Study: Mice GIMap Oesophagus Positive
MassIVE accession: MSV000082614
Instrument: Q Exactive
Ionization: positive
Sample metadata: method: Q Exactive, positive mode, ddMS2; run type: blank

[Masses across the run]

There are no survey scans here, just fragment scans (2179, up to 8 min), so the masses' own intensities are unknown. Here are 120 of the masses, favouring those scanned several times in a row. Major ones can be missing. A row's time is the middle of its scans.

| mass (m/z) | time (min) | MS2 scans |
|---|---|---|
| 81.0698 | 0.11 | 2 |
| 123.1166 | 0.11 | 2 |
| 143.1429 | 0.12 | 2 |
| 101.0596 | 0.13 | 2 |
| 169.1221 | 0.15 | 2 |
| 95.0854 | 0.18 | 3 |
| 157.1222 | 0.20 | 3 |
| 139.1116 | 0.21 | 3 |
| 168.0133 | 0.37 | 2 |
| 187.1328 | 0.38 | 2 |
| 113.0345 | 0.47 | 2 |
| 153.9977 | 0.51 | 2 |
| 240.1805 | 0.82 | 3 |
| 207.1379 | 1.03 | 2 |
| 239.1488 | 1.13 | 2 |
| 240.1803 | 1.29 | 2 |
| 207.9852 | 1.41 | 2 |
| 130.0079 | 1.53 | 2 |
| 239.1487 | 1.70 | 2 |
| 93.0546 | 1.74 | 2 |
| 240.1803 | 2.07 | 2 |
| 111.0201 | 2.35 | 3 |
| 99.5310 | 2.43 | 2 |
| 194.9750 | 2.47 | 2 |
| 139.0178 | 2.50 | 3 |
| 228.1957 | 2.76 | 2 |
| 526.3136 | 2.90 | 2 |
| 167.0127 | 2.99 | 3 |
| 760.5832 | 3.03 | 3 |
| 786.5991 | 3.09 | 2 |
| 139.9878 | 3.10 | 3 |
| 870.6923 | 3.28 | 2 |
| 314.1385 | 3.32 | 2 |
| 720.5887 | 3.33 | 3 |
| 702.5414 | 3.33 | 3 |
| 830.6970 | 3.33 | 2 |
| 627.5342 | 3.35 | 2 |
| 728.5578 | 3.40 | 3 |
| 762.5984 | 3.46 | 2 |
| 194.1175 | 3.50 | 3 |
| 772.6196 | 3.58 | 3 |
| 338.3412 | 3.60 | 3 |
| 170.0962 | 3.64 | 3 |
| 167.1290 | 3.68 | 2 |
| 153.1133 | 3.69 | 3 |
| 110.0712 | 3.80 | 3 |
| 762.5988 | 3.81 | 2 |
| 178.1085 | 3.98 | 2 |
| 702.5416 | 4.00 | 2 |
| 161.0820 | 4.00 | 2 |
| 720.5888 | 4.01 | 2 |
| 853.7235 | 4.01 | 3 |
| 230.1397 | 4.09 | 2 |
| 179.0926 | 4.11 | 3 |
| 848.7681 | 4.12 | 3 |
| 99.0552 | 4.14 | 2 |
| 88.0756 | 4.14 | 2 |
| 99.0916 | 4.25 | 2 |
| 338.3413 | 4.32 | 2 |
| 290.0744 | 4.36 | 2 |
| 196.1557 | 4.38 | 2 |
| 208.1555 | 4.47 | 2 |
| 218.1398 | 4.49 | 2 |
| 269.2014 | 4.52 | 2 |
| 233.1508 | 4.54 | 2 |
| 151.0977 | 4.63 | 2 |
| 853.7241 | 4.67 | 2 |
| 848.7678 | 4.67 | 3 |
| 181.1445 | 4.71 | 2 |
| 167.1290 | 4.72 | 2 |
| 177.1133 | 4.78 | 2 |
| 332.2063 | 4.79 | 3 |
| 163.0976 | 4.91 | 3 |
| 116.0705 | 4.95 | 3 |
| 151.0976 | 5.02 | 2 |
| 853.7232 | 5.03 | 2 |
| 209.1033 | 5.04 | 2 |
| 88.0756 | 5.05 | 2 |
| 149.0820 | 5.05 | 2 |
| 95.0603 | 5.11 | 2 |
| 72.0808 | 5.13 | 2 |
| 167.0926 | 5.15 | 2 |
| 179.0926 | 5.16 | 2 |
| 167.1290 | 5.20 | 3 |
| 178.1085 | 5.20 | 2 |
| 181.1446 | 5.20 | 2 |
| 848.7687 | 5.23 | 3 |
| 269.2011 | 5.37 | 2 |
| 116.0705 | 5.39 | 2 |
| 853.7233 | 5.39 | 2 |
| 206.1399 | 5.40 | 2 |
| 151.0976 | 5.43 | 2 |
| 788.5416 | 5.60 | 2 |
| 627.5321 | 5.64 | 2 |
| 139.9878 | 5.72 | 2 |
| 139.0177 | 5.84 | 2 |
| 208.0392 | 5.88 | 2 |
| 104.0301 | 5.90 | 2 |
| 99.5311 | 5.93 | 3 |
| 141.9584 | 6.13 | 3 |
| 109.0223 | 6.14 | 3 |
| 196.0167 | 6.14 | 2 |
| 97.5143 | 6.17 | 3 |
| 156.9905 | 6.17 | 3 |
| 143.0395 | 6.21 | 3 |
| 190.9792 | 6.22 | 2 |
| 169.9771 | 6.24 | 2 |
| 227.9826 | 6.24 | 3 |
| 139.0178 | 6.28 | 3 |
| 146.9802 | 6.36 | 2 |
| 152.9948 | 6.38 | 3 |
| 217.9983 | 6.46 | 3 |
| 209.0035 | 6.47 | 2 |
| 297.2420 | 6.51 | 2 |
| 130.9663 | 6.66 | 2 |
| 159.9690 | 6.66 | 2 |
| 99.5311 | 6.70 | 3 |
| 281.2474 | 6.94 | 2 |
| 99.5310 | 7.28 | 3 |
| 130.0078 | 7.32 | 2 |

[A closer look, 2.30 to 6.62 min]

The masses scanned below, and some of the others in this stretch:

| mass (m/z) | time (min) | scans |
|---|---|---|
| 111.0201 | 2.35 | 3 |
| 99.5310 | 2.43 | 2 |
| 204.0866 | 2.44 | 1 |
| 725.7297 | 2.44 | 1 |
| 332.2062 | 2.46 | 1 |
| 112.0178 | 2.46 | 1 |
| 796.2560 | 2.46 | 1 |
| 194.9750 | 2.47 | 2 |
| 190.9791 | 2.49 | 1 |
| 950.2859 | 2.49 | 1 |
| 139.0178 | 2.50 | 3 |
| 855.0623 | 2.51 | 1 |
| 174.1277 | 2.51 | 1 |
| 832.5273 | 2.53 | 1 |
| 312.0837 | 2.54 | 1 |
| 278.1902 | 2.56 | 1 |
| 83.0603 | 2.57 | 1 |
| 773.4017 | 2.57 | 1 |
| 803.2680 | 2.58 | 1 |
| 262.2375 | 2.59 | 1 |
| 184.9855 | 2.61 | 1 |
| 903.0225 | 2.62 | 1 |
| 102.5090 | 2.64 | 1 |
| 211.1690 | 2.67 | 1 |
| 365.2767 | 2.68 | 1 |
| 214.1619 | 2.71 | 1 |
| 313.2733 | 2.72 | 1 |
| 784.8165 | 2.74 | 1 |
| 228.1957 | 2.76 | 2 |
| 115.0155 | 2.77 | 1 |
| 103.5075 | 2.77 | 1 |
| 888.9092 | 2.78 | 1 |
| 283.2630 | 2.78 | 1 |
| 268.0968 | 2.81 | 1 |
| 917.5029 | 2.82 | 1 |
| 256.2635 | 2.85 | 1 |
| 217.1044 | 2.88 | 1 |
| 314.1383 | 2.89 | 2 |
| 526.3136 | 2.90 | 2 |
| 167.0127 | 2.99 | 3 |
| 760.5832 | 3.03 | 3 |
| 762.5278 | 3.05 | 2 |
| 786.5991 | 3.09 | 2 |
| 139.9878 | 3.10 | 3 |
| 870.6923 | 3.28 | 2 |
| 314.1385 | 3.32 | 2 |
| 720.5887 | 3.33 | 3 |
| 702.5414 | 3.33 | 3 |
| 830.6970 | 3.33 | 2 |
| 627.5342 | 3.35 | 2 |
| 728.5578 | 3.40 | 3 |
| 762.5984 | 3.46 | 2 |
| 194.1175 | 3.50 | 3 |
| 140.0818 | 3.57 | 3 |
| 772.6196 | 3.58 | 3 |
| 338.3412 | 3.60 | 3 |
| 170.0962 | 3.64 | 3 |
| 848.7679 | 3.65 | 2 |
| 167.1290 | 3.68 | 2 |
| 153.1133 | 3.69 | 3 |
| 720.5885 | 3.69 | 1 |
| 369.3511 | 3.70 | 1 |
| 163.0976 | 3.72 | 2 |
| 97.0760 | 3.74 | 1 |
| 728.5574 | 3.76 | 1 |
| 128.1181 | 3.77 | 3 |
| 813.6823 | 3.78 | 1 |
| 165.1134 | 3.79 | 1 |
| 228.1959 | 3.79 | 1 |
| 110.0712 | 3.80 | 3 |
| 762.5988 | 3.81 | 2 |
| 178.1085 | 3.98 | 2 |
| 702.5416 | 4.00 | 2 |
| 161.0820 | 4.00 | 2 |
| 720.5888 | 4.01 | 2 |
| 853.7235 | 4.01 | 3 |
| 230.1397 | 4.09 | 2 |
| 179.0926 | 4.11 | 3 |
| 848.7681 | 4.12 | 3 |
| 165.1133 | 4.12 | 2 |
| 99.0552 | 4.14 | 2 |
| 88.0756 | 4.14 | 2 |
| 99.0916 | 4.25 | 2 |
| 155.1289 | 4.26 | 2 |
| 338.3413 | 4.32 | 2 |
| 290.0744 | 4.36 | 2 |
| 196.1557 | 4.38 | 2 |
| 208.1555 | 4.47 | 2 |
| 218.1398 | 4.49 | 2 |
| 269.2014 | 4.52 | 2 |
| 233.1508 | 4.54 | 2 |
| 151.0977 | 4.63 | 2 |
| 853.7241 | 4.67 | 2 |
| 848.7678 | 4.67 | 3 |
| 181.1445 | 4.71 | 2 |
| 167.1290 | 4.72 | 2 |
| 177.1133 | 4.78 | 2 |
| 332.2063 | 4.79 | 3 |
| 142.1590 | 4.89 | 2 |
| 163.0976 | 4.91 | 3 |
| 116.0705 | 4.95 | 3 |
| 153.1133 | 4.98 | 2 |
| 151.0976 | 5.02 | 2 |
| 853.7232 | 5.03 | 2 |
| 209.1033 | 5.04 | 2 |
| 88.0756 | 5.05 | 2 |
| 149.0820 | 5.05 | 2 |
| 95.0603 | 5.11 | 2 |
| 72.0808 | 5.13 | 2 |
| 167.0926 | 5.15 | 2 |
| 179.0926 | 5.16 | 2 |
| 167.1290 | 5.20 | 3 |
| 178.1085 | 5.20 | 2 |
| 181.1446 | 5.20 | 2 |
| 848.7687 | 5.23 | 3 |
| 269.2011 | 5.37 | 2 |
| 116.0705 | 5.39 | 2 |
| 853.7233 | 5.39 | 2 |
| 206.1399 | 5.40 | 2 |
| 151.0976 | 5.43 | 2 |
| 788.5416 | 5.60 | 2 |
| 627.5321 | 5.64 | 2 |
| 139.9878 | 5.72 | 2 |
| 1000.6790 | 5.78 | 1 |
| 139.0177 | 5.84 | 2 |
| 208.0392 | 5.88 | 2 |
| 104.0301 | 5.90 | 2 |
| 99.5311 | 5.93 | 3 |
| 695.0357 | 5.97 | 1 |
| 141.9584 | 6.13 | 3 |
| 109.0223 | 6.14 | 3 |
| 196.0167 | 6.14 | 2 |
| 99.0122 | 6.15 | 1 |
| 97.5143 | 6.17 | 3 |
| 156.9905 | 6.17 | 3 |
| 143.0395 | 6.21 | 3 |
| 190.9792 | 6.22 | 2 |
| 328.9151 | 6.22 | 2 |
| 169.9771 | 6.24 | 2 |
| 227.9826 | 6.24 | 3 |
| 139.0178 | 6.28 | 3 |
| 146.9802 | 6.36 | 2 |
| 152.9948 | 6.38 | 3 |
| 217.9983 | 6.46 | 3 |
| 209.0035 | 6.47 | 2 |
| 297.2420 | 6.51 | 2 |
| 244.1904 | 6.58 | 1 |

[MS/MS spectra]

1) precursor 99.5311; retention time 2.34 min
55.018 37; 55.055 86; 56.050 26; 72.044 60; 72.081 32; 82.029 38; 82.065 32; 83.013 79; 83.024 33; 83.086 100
Formula: undetermined. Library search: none.

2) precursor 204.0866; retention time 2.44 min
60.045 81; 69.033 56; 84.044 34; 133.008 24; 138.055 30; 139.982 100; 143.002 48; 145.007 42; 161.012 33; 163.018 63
The ion is C8H14NO5+. Much of the strong signal is not assigned to this ion.

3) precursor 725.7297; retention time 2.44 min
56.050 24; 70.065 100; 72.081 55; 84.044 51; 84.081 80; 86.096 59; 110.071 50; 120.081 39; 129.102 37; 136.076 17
By mass alone: 136.076 C8H10NO+, 129.102 C6H13N2O+, 120.081 C8H10N+, 110.071 C5H8N3+, 86.096 C5H12N+, 84.081 C5H10N+, 84.044 C4H6NO+, 72.081 C4H10N+, 70.065 C4H8N+, 56.050 C3H6N+. Often a marker: 136.076 (tyrosine immonium), 120.081 (phenylalanine immonium), 110.071 (histidine immonium); isomers are possible. Formula: undetermined. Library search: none.

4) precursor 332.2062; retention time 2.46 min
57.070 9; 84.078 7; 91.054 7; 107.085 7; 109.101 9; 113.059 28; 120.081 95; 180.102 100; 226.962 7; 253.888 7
Ranked ion formulas (unconfirmed): C16H30NO6+, score 0.86. Assuming C16H30NO6+: assigned product ions: 180.102 C10H14NO2+, 120.081 C8H10N+, 113.059 C6H9O2+, 109.101 C8H13+, 107.085 C8H11+, 91.054 C7H7+, 57.070 C4H9+. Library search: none.

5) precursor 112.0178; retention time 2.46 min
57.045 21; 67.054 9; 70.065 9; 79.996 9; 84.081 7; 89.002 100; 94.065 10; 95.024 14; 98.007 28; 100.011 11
Formula: undetermined. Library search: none.

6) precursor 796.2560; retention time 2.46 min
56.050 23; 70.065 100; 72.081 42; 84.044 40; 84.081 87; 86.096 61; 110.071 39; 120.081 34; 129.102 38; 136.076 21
By mass alone: 136.076 C8H10NO+, 129.102 C6H13N2O+, 120.081 C8H10N+, 110.071 C5H8N3+, 86.096 C5H12N+, 84.081 C5H10N+, 84.044 C4H6NO+, 72.081 C4H10N+, 70.065 C4H8N+, 56.050 C3H6N+. Often a marker: 136.076 (tyrosine immonium), 120.081 (phenylalanine immonium), 110.071 (histidine immonium); isomers are possible. Formula: undetermined. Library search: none.

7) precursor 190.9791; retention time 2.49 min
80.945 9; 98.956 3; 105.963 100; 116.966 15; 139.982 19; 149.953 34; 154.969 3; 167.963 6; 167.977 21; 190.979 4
Reads as inorganic or metal-containing ion.

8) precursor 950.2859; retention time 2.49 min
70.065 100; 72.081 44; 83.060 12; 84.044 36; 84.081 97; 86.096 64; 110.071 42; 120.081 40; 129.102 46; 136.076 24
By mass alone: 136.076 C8H10NO+, 129.102 C6H13N2O+, 120.081 C8H10N+, 110.071 C5H8N3+, 86.096 C5H12N+, 84.081 C5H10N+, 84.044 C4H6NO+, 83.060 C4H7N2+, 72.081 C4H10N+, 70.065 C4H8N+. Often a marker: 136.076 (tyrosine immonium), 120.081 (phenylalanine immonium), 110.071 (histidine immonium); isomers are possible. Formula: undetermined. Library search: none.

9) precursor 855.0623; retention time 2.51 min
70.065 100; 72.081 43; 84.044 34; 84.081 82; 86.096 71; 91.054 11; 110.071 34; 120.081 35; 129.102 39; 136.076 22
By mass alone: 136.076 C8H10NO+, 129.102 C6H13N2O+, 120.081 C8H10N+, 110.071 C5H8N3+, 91.054 C7H7+, 86.096 C5H12N+, 84.081 C5H10N+, 84.044 C4H6NO+, 72.081 C4H10N+, 70.065 C4H8N+. Often a marker: 136.076 (tyrosine immonium), 120.081 (phenylalanine immonium), 110.071 (histidine immonium); isomers are possible. Formula: undetermined. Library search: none.

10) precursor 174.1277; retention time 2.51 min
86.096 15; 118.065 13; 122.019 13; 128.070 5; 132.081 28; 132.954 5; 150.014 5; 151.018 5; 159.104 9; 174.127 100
Ion C12H16N+, likely [M+H]+ of C12H15N; structure open.
Possible structures for C12H15N [M+H]+ (probability): 0.23 2,2,4-Trimethyl-1,2-dihydroquinoline, CC1=CC(C)(C)Nc2ccccc21; 0.77 other
Peaks: 86.096 = C5H12N+; 118.065 = C8H8N+; 132.081 = C9H10N+; 159.104 = C11H13N+•; 174.127 = C12H16N+ precursor

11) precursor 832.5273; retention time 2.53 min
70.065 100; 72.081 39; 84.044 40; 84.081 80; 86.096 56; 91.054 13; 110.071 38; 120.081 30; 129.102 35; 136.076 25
By mass alone: 136.076 C8H10NO+, 129.102 C6H13N2O+, 120.081 C8H10N+, 110.071 C5H8N3+, 91.054 C7H7+, 86.096 C5H12N+, 84.081 C5H10N+, 84.044 C4H6NO+, 72.081 C4H10N+, 70.065 C4H8N+. Often a marker: 136.076 (tyrosine immonium), 120.081 (phenylalanine immonium), 110.071 (histidine immonium); isomers are possible. Formula: undetermined. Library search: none.

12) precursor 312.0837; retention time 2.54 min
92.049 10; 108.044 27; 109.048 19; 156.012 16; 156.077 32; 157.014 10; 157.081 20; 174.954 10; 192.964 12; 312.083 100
By mass alone: 156.077 C6H10N3O2+, 108.044 C6H6NO+, 92.049 C6H6N+. Formula: undetermined. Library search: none.

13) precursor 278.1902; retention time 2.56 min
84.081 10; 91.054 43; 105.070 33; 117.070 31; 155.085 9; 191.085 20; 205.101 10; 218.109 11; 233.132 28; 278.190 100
C20H23N, seen as [M+H]+. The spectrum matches Amitriptyline, CN(C)CCC=C1c2ccccc2CCc2ccccc21 (MSI level 2). (Benzenoids > Dibenzocycloheptenes).
Peaks: 84.081 = C5H10N+; 91.054 = C7H7+ benzyl/tropylium; 105.070 = C8H9+; 117.070 = C9H9+; 155.085 = C12H11+; 191.085 = C15H11+; 205.101 = C16H13+ (piece *C=C1c2ccccc2CCc2ccccc21); 218.109 = C17H14+•; 233.132 = C18H17+; 278.190 = C20H24N+ precursor

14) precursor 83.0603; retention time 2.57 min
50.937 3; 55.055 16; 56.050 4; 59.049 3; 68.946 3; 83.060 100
Ion C4H7N2+, likely [M+H]+ of C4H6N2; structure open.

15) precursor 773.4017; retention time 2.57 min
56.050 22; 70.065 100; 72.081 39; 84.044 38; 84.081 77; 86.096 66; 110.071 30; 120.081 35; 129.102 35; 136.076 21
By mass alone: 136.076 C8H10NO+, 129.102 C6H13N2O+, 120.081 C8H10N+, 110.071 C5H8N3+, 86.096 C5H12N+, 84.081 C5H10N+, 84.044 C4H6NO+, 72.081 C4H10N+, 70.065 C4H8N+, 56.050 C3H6N+. Often a marker: 136.076 (tyrosine immonium), 120.081 (phenylalanine immonium), 110.071 (histidine immonium); isomers are possible. Formula: undetermined. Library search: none.

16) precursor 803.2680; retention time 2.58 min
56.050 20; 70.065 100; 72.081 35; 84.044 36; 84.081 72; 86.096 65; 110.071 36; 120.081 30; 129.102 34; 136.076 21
By mass alone: 136.076 C8H10NO+, 129.102 C6H13N2O+, 120.081 C8H10N+, 110.071 C5H8N3+, 86.096 C5H12N+, 84.081 C5H10N+, 84.044 C4H6NO+, 72.081 C4H10N+, 70.065 C4H8N+, 56.050 C3H6N+. Often a marker: 136.076 (tyrosine immonium), 120.081 (phenylalanine immonium), 110.071 (histidine immonium); isomers are possible. Formula: undetermined. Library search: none.

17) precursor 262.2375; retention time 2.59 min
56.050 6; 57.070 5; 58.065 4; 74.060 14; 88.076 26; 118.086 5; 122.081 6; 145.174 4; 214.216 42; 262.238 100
The ion is C14H32NO3+.
Peaks: 56.050 = C3H6N+; 57.070 = C4H9+; 58.065 = C3H8N+; 74.060 = C3H8NO+; 88.076 = C4H10NO+; 118.086 = C5H12NO2+; 122.081 = C4H12NO3+; 214.216 = C13H28NO+; 262.238 = C14H32NO3+ precursor

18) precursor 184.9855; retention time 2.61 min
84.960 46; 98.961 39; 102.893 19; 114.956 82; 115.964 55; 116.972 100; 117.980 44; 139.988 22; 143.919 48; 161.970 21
Reads as inorganic or metal-containing ion.

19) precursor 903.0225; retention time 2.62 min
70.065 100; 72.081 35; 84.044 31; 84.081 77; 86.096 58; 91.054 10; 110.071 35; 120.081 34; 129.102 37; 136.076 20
By mass alone: 136.076 C8H10NO+, 129.102 C6H13N2O+, 120.081 C8H10N+, 110.071 C5H8N3+, 91.054 C7H7+, 86.096 C5H12N+, 84.081 C5H10N+, 84.044 C4H6NO+, 72.081 C4H10N+, 70.065 C4H8N+. Often a marker: 136.076 (tyrosine immonium), 120.081 (phenylalanine immonium), 110.071 (histidine immonium); isomers are possible. Formula: undetermined. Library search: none.

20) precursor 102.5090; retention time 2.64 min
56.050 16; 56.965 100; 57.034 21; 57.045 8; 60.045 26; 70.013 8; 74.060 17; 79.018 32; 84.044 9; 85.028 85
Formula: undetermined. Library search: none.

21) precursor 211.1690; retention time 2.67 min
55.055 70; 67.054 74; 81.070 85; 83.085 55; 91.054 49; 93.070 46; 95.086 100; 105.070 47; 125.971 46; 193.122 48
By mass alone: 95.086 C7H11+, 93.070 C7H9+, 83.085 C6H11+, 81.070 C6H9+, 67.054 C5H7+, 55.055 C4H7+. Formula: undetermined. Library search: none.

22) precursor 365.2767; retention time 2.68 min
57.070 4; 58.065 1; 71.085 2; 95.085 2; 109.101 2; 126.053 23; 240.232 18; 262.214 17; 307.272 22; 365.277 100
Lauramidopropyl betaine, CCCCCCCCCCCC(=O)NCCC[N+](C)(C)CC(=O)[O-] or a close isomer (C19H38N2O3, [M+Na]+). Likely class: Carboxylic acids and derivatives.
Peaks: 57.070 = C4H9+; 58.065 = C3H8N+; 71.085 = C5H11+; 95.085 = C7H11+; 109.101 = C8H13+; 126.053 = C4H9NNaO2+; 240.232 = C15H30NO+; 262.214 = C15H29NNaO+; 307.272 = C17H36N2NaO+; 365.277 = C19H38N2NaO3+ precursor

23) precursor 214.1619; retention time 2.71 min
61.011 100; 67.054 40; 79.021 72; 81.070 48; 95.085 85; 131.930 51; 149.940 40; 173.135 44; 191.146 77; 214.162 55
Tentative composition C12H24NS+. The call may need more than this one scan.
Peaks: 61.011 = C2H5S+; 67.054 = C5H7+; 81.070 = C6H9+; 95.085 = C7H11+; 173.135 = C10H21S+; 214.162 = C12H24NS+ precursor

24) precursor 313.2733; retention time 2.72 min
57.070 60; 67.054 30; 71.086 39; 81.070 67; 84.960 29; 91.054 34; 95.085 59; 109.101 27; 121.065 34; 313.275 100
A weak lead: MG 16:0, C19H38O4, [M+H-H2O]+.
Peaks: 57.070 = C4H9+; 67.054 = C5H7+; 71.086 = C5H11+; 81.070 = C6H9+; 91.054 = C7H7+; 95.085 = C7H11+; 109.101 = C8H13+; 121.065 = C8H9O+; 313.275 = C19H37O3+ precursor

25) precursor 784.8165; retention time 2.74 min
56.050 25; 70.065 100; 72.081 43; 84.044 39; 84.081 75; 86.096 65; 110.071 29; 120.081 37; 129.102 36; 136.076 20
By mass alone: 136.076 C8H10NO+, 129.102 C6H13N2O+, 120.081 C8H10N+, 110.071 C5H8N3+, 86.096 C5H12N+, 84.081 C5H10N+, 84.044 C4H6NO+, 72.081 C4H10N+, 70.065 C4H8N+, 56.050 C3H6N+. Often a marker: 136.076 (tyrosine immonium), 120.081 (phenylalanine immonium), 110.071 (histidine immonium); isomers are possible. Formula: undetermined. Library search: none.

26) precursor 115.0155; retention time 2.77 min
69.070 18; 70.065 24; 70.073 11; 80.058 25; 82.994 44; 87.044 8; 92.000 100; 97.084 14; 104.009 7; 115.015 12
Formula: undetermined. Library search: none.

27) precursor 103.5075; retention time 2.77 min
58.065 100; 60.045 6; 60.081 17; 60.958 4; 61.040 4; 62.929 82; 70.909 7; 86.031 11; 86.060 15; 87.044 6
Formula: undetermined. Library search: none.

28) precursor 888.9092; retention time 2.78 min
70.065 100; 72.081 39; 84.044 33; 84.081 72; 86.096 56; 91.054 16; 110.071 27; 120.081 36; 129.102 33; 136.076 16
By mass alone: 136.076 C8H10NO+, 129.102 C6H13N2O+, 120.081 C8H10N+, 110.071 C5H8N3+, 91.054 C7H7+, 86.096 C5H12N+, 84.081 C5H10N+, 84.044 C4H6NO+, 72.081 C4H10N+, 70.065 C4H8N+. Often a marker: 136.076 (tyrosine immonium), 120.081 (phenylalanine immonium), 110.071 (histidine immonium); isomers are possible. Formula: undetermined. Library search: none.

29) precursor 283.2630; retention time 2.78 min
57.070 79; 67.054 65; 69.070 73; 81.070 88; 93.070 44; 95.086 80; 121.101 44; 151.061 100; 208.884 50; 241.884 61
The ion is C18H35O2+. Likely class: Fatty Acyls.
Peaks: 57.070 = C4H9+; 67.054 = C5H7+; 69.070 = C5H9+; 81.070 = C6H9+; 93.070 = C7H9+; 95.086 = C7H11+; 121.101 = C9H13+

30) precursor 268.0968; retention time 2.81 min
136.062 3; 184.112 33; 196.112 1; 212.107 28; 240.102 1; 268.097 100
The ion is C16H14NO3+. Likely class: Coumarins and derivatives. Possibly formed in the source.
Peaks: 184.112 = C13H14N+; 212.107 = C14H14NO+; 268.097 = C16H14NO3+ precursor

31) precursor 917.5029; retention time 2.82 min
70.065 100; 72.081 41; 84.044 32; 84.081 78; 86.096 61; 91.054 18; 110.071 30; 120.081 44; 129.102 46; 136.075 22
By mass alone: 136.075 C8H10NO+, 129.102 C6H13N2O+, 120.081 C8H10N+, 110.071 C5H8N3+, 91.054 C7H7+, 86.096 C5H12N+, 84.081 C5H10N+, 84.044 C4H6NO+, 72.081 C4H10N+, 70.065 C4H8N+. Often a marker: 136.075 (tyrosine immonium), 120.081 (phenylalanine immonium), 110.071 (histidine immonium); isomers are possible. Formula: undetermined. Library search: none.

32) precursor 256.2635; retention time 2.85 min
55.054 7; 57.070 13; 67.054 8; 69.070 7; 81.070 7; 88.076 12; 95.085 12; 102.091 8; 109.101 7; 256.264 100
The ion is C16H34NO+.
Peaks: 55.054 = C4H7+; 57.070 = C4H9+; 67.054 = C5H7+; 69.070 = C5H9+; 81.070 = C6H9+; 88.076 = C4H10NO+; 95.085 = C7H11+; 102.091 = C5H12NO+; 109.101 = C8H13+; 256.264 = C16H34NO+ precursor

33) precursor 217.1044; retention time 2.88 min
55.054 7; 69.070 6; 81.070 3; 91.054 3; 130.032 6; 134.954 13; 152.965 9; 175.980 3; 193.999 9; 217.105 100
By mass alone: 91.054 C7H7+, 81.070 C6H9+, 55.054 C4H7+. Often a marker: 91.054 (benzyl or tropylium); isomers are possible. Formula: undetermined. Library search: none.

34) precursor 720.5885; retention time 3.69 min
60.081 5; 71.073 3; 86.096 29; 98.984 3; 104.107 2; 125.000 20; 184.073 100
Level 3: PC O-32:0 | C40H82NO7P | [M+H]+.
Peaks: 60.081 = C3H10N+; 86.096 = C5H12N+; 125.000 = C2H6O4P+; 184.073 = C5H15NO4P+

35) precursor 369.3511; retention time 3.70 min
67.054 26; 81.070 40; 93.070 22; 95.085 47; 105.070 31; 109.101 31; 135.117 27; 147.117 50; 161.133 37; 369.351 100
The ion is C27H45+. Likely class: Steroids and steroid derivatives.
Peaks: 67.054 = C5H7+; 81.070 = C6H9+; 93.070 = C7H9+; 95.085 = C7H11+; 105.070 = C8H9+; 109.101 = C8H13+; 135.117 = C10H15+; 147.117 = C11H15+; 161.133 = C12H17+; 369.351 = C27H45+ precursor

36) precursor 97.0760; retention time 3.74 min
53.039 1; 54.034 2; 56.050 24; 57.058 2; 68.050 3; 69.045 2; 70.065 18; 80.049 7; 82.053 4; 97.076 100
The ion is C5H9N2+.
Peaks: 54.034 = C3H4N+; 56.050 = C3H6N+; 68.050 = C4H6N+; 69.045 = C3H5N2+; 70.065 = C4H8N+; 80.049 = C5H6N+; 97.076 = C5H9N2+ precursor

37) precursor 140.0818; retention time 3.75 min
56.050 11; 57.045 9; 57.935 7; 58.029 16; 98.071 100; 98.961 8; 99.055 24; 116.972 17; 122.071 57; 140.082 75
Ion C6H10N3O+, likely [M+H]+ of C6H9N3O; structure open.
Peaks: 56.050 = C3H6N+; 57.045 = C2H5N2+; 58.029 = C2H4NO+; 98.071 = C4H8N3+; 99.055 = C4H7N2O+; 122.071 = C6H8N3+; 140.082 = C6H10N3O+ precursor

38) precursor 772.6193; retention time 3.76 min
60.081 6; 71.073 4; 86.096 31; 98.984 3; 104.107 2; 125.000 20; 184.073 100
Lipid: PC O-36:2 (C44H86NO7P, [M+H]+).
Peaks: 60.081 = C3H10N+; 86.096 = C5H12N+; 125.000 = C2H6O4P+; 184.073 = C5H15NO4P+

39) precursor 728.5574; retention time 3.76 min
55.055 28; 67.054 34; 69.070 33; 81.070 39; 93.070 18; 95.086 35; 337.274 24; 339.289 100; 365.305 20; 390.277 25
Ion C41H79NO7P+, likely [M+H]+ of C41H78NO7P; structure open.
Peaks: 55.055 = C4H7+; 67.054 = C5H7+; 69.070 = C5H9+; 81.070 = C6H9+; 93.070 = C7H9+; 95.086 = C7H11+; 337.274 = C21H37O3+; 339.289 = C21H39O3+; 365.305 = C23H41O3+; 390.277 = C20H41NO4P+

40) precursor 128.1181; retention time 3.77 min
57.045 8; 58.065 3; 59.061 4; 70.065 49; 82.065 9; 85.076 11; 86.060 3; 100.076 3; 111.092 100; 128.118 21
Ion C6H14N3+, likely [M+H]+ of C6H13N3; structure open.
Possible structures for C6H13N3 [M+H]+ (probability): 0.23 2-(2-methyl-4,5-dihydroimidazol-1-yl)ethanamine, CC1=NCCN1CCN; 0.06 (2-methyl-1,4,5,6-tetrahydropyrimidin-6-yl)methanamine, CC1=NCCC(CN)N1; 0.04 2,6-dimethyl-1,4,5,6-tetrahydropyrimidin-4-amine, CC1=NC(N)CC(C)N1; 0.67 other
Peaks: 57.045 = C2H5N2+; 59.061 = C2H7N2+; 70.065 = C4H8N+; 82.065 = C5H8N+; 85.076 = C4H9N2+; 111.092 = C6H11N2+; 128.118 = C6H14N3+ precursor

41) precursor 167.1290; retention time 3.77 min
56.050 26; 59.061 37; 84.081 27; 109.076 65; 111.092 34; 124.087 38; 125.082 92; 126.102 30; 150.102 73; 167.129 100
The ion is C8H15N4+.
Peaks: 56.050 = C3H6N+; 59.061 = C2H7N2+; 84.081 = C5H10N+; 109.076 = C6H9N2+; 111.092 = C6H11N2+; 124.087 = C6H10N3+; 125.082 = C5H9N4+; 126.102 = C6H12N3+; 150.102 = C8H12N3+; 167.129 = C8H15N4+ precursor

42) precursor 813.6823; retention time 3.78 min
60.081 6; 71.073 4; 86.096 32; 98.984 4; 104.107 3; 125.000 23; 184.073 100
Level 3: SM 42:2;O2 | C47H93N2O6P | [M+H]+.
Peaks: 60.081 = C3H10N+; 86.096 = C5H12N+; 98.984 = H4O4P+; 125.000 = C2H6O4P+; 184.073 = C5H15NO4P+

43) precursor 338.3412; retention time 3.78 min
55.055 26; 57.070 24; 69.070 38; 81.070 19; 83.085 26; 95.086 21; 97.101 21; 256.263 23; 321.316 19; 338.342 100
[M+H]+ of FA 22:1 amide, C22H43NO; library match, given at the level the spectrum supports. Compound class: fatty acid amide.
Peaks: 55.055 = C4H7+; 57.070 = C4H9+; 69.070 = C5H9+; 81.070 = C6H9+; 83.085 = C6H11+; 95.086 = C7H11+; 97.101 = C7H13+; 256.263 = C16H34NO+; 321.316 = C22H41O+; 338.342 = C22H44NO+ precursor

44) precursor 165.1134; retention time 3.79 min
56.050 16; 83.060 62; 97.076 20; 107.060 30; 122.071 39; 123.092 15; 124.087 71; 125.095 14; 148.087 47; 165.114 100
The ion is C8H13N4+.
Peaks: 56.050 = C3H6N+; 83.060 = C4H7N2+; 97.076 = C5H9N2+; 107.060 = C6H7N2+; 122.071 = C6H8N3+; 123.092 = C7H11N2+; 124.087 = C6H10N3+; 148.087 = C8H10N3+; 165.114 = C8H13N4+ precursor

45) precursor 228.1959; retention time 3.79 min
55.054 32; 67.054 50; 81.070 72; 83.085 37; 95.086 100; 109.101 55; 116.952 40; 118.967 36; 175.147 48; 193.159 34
The ion is C13H26NO2+.
Peaks: 55.054 = C4H7+; 67.054 = C5H7+; 81.070 = C6H9+; 83.085 = C6H11+; 95.086 = C7H11+; 109.101 = C8H13+; 175.147 = C13H19+; 193.159 = C13H21O+

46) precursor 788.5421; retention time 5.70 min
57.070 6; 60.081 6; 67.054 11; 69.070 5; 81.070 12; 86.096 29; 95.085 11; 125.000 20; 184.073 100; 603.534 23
Likely the lipid PS 36:2 (C42H78NO10P, [M+H]+).
Peaks: 57.070 = C4H9+; 60.081 = C3H10N+; 67.054 = C5H7+; 69.070 = C5H9+; 81.070 = C6H9+; 86.096 = C5H12N+; 95.085 = C7H11+; 125.000 = C2H6O4P+; 184.073 = C5H15NO4P+; 603.534 = C39H71O4+

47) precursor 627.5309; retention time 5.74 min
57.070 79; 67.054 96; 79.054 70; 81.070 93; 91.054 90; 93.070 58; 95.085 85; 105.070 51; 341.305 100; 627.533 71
Tentative composition C41H71O4+.
Peaks: 57.070 = C4H9+; 67.054 = C5H7+; 79.054 = C6H7+; 81.070 = C6H9+; 91.054 = C7H7+; 93.070 = C7H9+; 95.085 = C7H11+; 105.070 = C8H9+; 341.305 = C21H41O3+; 627.533 = C41H71O4+ precursor

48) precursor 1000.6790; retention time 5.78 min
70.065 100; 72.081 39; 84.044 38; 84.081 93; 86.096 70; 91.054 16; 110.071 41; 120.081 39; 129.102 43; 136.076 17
By mass alone: 136.076 C8H10NO+, 129.102 C6H13N2O+, 120.081 C8H10N+, 110.071 C5H8N3+, 91.054 C7H7+, 86.096 C5H12N+, 84.081 C5H10N+, 84.044 C4H6NO+, 72.081 C4H10N+, 70.065 C4H8N+. Often a marker: 136.076 (tyrosine immonium), 120.081 (phenylalanine immonium), 110.071 (histidine immonium); isomers are possible. Formula: undetermined. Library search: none.

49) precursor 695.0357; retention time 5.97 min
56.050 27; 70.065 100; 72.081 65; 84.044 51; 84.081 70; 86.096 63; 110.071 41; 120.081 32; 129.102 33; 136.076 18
By mass alone: 136.076 C8H10NO+, 129.102 C6H13N2O+, 120.081 C8H10N+, 110.071 C5H8N3+, 86.096 C5H12N+, 84.081 C5H10N+, 84.044 C4H6NO+, 72.081 C4H10N+, 70.065 C4H8N+, 56.050 C3H6N+. Often a marker: 136.076 (tyrosine immonium), 120.081 (phenylalanine immonium), 110.071 (histidine immonium); isomers are possible. Formula: undetermined. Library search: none.

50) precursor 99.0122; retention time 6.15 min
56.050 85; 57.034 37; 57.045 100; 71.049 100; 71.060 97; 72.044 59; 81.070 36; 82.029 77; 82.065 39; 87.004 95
Formula: undetermined. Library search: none.

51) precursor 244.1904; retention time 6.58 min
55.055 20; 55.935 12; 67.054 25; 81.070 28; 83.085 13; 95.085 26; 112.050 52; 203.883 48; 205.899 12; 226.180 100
Ion C13H26NO3+, likely [M+H]+ of C13H25NO3; structure open.
Peaks: 55.055 = C4H7+; 67.054 = C5H7+; 81.070 = C6H9+; 83.085 = C6H11+; 95.085 = C7H11+; 226.180 = C13H24NO2+

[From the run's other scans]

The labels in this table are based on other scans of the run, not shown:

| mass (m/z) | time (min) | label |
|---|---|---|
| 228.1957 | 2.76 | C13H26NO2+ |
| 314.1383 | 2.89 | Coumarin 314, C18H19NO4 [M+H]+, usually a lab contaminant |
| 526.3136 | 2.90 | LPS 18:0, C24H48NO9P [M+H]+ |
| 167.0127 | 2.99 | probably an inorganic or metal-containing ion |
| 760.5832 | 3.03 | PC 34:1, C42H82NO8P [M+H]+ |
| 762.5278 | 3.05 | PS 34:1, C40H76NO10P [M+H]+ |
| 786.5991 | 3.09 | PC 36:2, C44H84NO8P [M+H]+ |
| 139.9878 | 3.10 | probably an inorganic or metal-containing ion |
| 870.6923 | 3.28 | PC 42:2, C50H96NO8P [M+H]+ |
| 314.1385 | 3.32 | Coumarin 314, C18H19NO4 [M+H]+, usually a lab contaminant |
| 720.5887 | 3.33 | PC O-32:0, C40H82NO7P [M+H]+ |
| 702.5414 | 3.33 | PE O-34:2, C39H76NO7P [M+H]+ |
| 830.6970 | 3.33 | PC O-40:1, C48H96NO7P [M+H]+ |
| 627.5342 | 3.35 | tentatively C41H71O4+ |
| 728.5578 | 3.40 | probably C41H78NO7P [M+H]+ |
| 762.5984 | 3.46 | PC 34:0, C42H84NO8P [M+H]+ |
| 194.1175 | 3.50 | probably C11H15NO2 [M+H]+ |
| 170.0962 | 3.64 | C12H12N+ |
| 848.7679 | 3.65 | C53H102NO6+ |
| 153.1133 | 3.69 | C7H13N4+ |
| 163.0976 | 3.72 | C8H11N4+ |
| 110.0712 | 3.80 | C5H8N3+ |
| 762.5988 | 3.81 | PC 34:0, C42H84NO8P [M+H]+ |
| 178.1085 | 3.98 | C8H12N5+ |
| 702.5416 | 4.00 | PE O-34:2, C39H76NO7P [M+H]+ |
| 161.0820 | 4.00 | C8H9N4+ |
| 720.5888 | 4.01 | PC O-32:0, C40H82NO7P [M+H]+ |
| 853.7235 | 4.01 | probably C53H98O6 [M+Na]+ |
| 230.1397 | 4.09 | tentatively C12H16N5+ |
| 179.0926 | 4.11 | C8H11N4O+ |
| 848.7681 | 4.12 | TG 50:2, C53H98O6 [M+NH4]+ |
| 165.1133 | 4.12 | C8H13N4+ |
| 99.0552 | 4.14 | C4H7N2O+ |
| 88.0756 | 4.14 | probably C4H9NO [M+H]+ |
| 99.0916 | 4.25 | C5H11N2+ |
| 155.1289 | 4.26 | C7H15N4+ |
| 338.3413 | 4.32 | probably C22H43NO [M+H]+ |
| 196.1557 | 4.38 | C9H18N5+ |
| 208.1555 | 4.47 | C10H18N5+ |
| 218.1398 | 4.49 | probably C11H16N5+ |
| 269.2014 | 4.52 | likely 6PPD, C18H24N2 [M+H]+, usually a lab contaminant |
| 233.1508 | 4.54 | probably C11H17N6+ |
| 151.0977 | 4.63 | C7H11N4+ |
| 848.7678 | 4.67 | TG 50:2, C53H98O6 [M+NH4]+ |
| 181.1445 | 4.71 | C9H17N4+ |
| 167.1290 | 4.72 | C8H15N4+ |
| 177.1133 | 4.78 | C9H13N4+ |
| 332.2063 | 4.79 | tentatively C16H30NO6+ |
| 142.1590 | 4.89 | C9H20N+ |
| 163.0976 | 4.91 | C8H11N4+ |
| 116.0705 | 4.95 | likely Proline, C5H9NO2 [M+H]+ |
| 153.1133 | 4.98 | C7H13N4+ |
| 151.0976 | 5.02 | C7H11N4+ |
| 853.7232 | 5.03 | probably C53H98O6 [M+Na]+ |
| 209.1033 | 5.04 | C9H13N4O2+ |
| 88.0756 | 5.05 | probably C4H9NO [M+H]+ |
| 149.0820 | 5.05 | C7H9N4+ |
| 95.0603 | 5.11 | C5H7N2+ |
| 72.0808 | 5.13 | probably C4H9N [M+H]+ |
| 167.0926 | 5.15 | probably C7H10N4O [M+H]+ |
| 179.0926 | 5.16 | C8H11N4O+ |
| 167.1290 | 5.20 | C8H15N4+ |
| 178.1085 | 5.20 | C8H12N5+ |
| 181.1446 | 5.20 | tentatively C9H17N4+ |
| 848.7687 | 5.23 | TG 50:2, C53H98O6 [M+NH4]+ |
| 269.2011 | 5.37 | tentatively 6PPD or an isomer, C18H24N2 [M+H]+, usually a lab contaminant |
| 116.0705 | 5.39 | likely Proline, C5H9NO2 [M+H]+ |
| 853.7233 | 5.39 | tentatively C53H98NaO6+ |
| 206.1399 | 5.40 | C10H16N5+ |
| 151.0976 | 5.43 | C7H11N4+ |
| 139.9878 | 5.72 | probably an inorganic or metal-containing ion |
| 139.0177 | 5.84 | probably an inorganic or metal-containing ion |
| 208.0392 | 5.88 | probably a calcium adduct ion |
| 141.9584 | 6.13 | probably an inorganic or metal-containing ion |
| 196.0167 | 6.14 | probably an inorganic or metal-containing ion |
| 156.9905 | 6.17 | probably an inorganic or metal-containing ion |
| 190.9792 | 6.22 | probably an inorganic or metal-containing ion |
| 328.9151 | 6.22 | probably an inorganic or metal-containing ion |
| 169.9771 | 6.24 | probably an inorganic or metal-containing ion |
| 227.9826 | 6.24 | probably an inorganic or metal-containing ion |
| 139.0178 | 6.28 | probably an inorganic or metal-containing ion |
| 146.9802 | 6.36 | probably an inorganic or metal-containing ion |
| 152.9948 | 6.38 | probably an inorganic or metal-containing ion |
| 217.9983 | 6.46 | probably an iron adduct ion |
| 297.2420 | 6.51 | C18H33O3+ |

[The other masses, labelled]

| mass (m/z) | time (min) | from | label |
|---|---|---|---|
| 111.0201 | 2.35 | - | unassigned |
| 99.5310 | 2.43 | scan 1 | unassigned |
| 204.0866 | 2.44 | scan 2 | probably C8H14NO5+ (the spectrum may be mixed) |
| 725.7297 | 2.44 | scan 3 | unassigned |
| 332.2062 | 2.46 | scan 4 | unassigned |
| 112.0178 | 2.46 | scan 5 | unassigned |
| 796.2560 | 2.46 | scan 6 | unassigned |
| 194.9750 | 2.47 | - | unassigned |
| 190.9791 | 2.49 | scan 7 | probably an inorganic or metal-containing ion |
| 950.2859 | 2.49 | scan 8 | unassigned |
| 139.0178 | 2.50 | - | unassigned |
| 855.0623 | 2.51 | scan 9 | unassigned |
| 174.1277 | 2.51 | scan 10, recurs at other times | probably C12H15N [M+H]+ (perhaps background, or a peak's tail) |
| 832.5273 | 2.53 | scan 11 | unassigned |
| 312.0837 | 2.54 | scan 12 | unassigned |
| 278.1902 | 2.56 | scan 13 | putatively Amitriptyline, C20H23N [M+H]+ |
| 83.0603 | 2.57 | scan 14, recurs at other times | probably C4H6N2 [M+H]+ (perhaps background, or a peak's tail) |
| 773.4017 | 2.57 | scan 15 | unassigned |
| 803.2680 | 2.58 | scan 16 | unassigned |
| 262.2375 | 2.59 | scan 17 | C14H32NO3+ |
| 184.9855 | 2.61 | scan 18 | probably an inorganic or metal-containing ion |
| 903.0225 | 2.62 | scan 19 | unassigned |
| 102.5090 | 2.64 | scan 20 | unassigned |
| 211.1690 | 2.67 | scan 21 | unassigned |
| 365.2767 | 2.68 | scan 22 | Lauramidopropyl betaine or an isomer, C19H38N2O3 [M+Na]+, usually a lab contaminant |
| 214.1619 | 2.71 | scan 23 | tentatively C12H24NS+ |
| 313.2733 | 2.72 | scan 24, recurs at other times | tentatively MG 16:0, C19H38O4 [M+H-H2O]+ (perhaps background, or a peak's tail) |
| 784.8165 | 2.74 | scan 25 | unassigned |
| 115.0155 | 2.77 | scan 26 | unassigned |
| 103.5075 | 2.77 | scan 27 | unassigned |
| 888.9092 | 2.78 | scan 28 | unassigned |
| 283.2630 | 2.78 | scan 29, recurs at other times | C18H35O2+ (perhaps background, or a peak's tail) |
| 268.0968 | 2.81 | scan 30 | C16H14NO3+ |
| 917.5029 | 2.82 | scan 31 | unassigned |
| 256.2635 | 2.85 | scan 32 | C16H34NO+ |
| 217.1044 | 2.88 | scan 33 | unassigned |
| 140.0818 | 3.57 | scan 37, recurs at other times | probably C6H9N3O [M+H]+ (perhaps background, or a peak's tail) |
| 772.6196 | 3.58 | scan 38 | PC O-36:2, C44H86NO7P [M+H]+ |
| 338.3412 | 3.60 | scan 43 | putatively FA 22:1 amide, C22H43NO [M+H]+, usually a lab contaminant |
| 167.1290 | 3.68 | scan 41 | C8H15N4+ |
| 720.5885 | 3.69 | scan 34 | PC O-32:0, C40H82NO7P [M+H]+ |
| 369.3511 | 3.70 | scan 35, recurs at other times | C27H45+ (perhaps background, or a peak's tail) |
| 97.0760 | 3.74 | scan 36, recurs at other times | C5H9N2+ (perhaps background, or a peak's tail) |
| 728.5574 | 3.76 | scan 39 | probably C41H78NO7P [M+H]+ |
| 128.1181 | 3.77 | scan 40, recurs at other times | probably C6H13N3 [M+H]+ (perhaps background, or a peak's tail) |
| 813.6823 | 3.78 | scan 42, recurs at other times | SM 42:2;O2, C47H93N2O6P [M+H]+ (perhaps background, or a peak's tail) |
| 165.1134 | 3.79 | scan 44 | C8H13N4+ |
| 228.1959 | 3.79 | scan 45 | C13H26NO2+ |
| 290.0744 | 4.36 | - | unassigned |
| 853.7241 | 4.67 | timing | probably [M+Na]+ of the molecule that gives 848.7678 (TG 50:2) |
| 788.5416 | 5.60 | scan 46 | likely PS 36:2, C42H78NO10P [M+H]+ |
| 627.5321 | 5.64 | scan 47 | tentatively C41H71O4+ |
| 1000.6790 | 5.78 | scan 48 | unassigned |
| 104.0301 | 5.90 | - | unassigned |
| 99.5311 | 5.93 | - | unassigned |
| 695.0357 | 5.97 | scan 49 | unassigned |
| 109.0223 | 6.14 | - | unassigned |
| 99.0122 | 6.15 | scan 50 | unassigned |
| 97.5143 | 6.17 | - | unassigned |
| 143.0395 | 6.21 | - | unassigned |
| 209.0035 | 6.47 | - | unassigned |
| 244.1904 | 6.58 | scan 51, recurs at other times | probably C13H25NO3 [M+H]+ (perhaps background, or a peak's tail) |

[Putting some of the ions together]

- At 4.67 min, 2 masses probably come from one molecule, TG 50:2 (C53H98O6): 848.7678 [M+NH4]+ and 853.7241 [M+Na]+.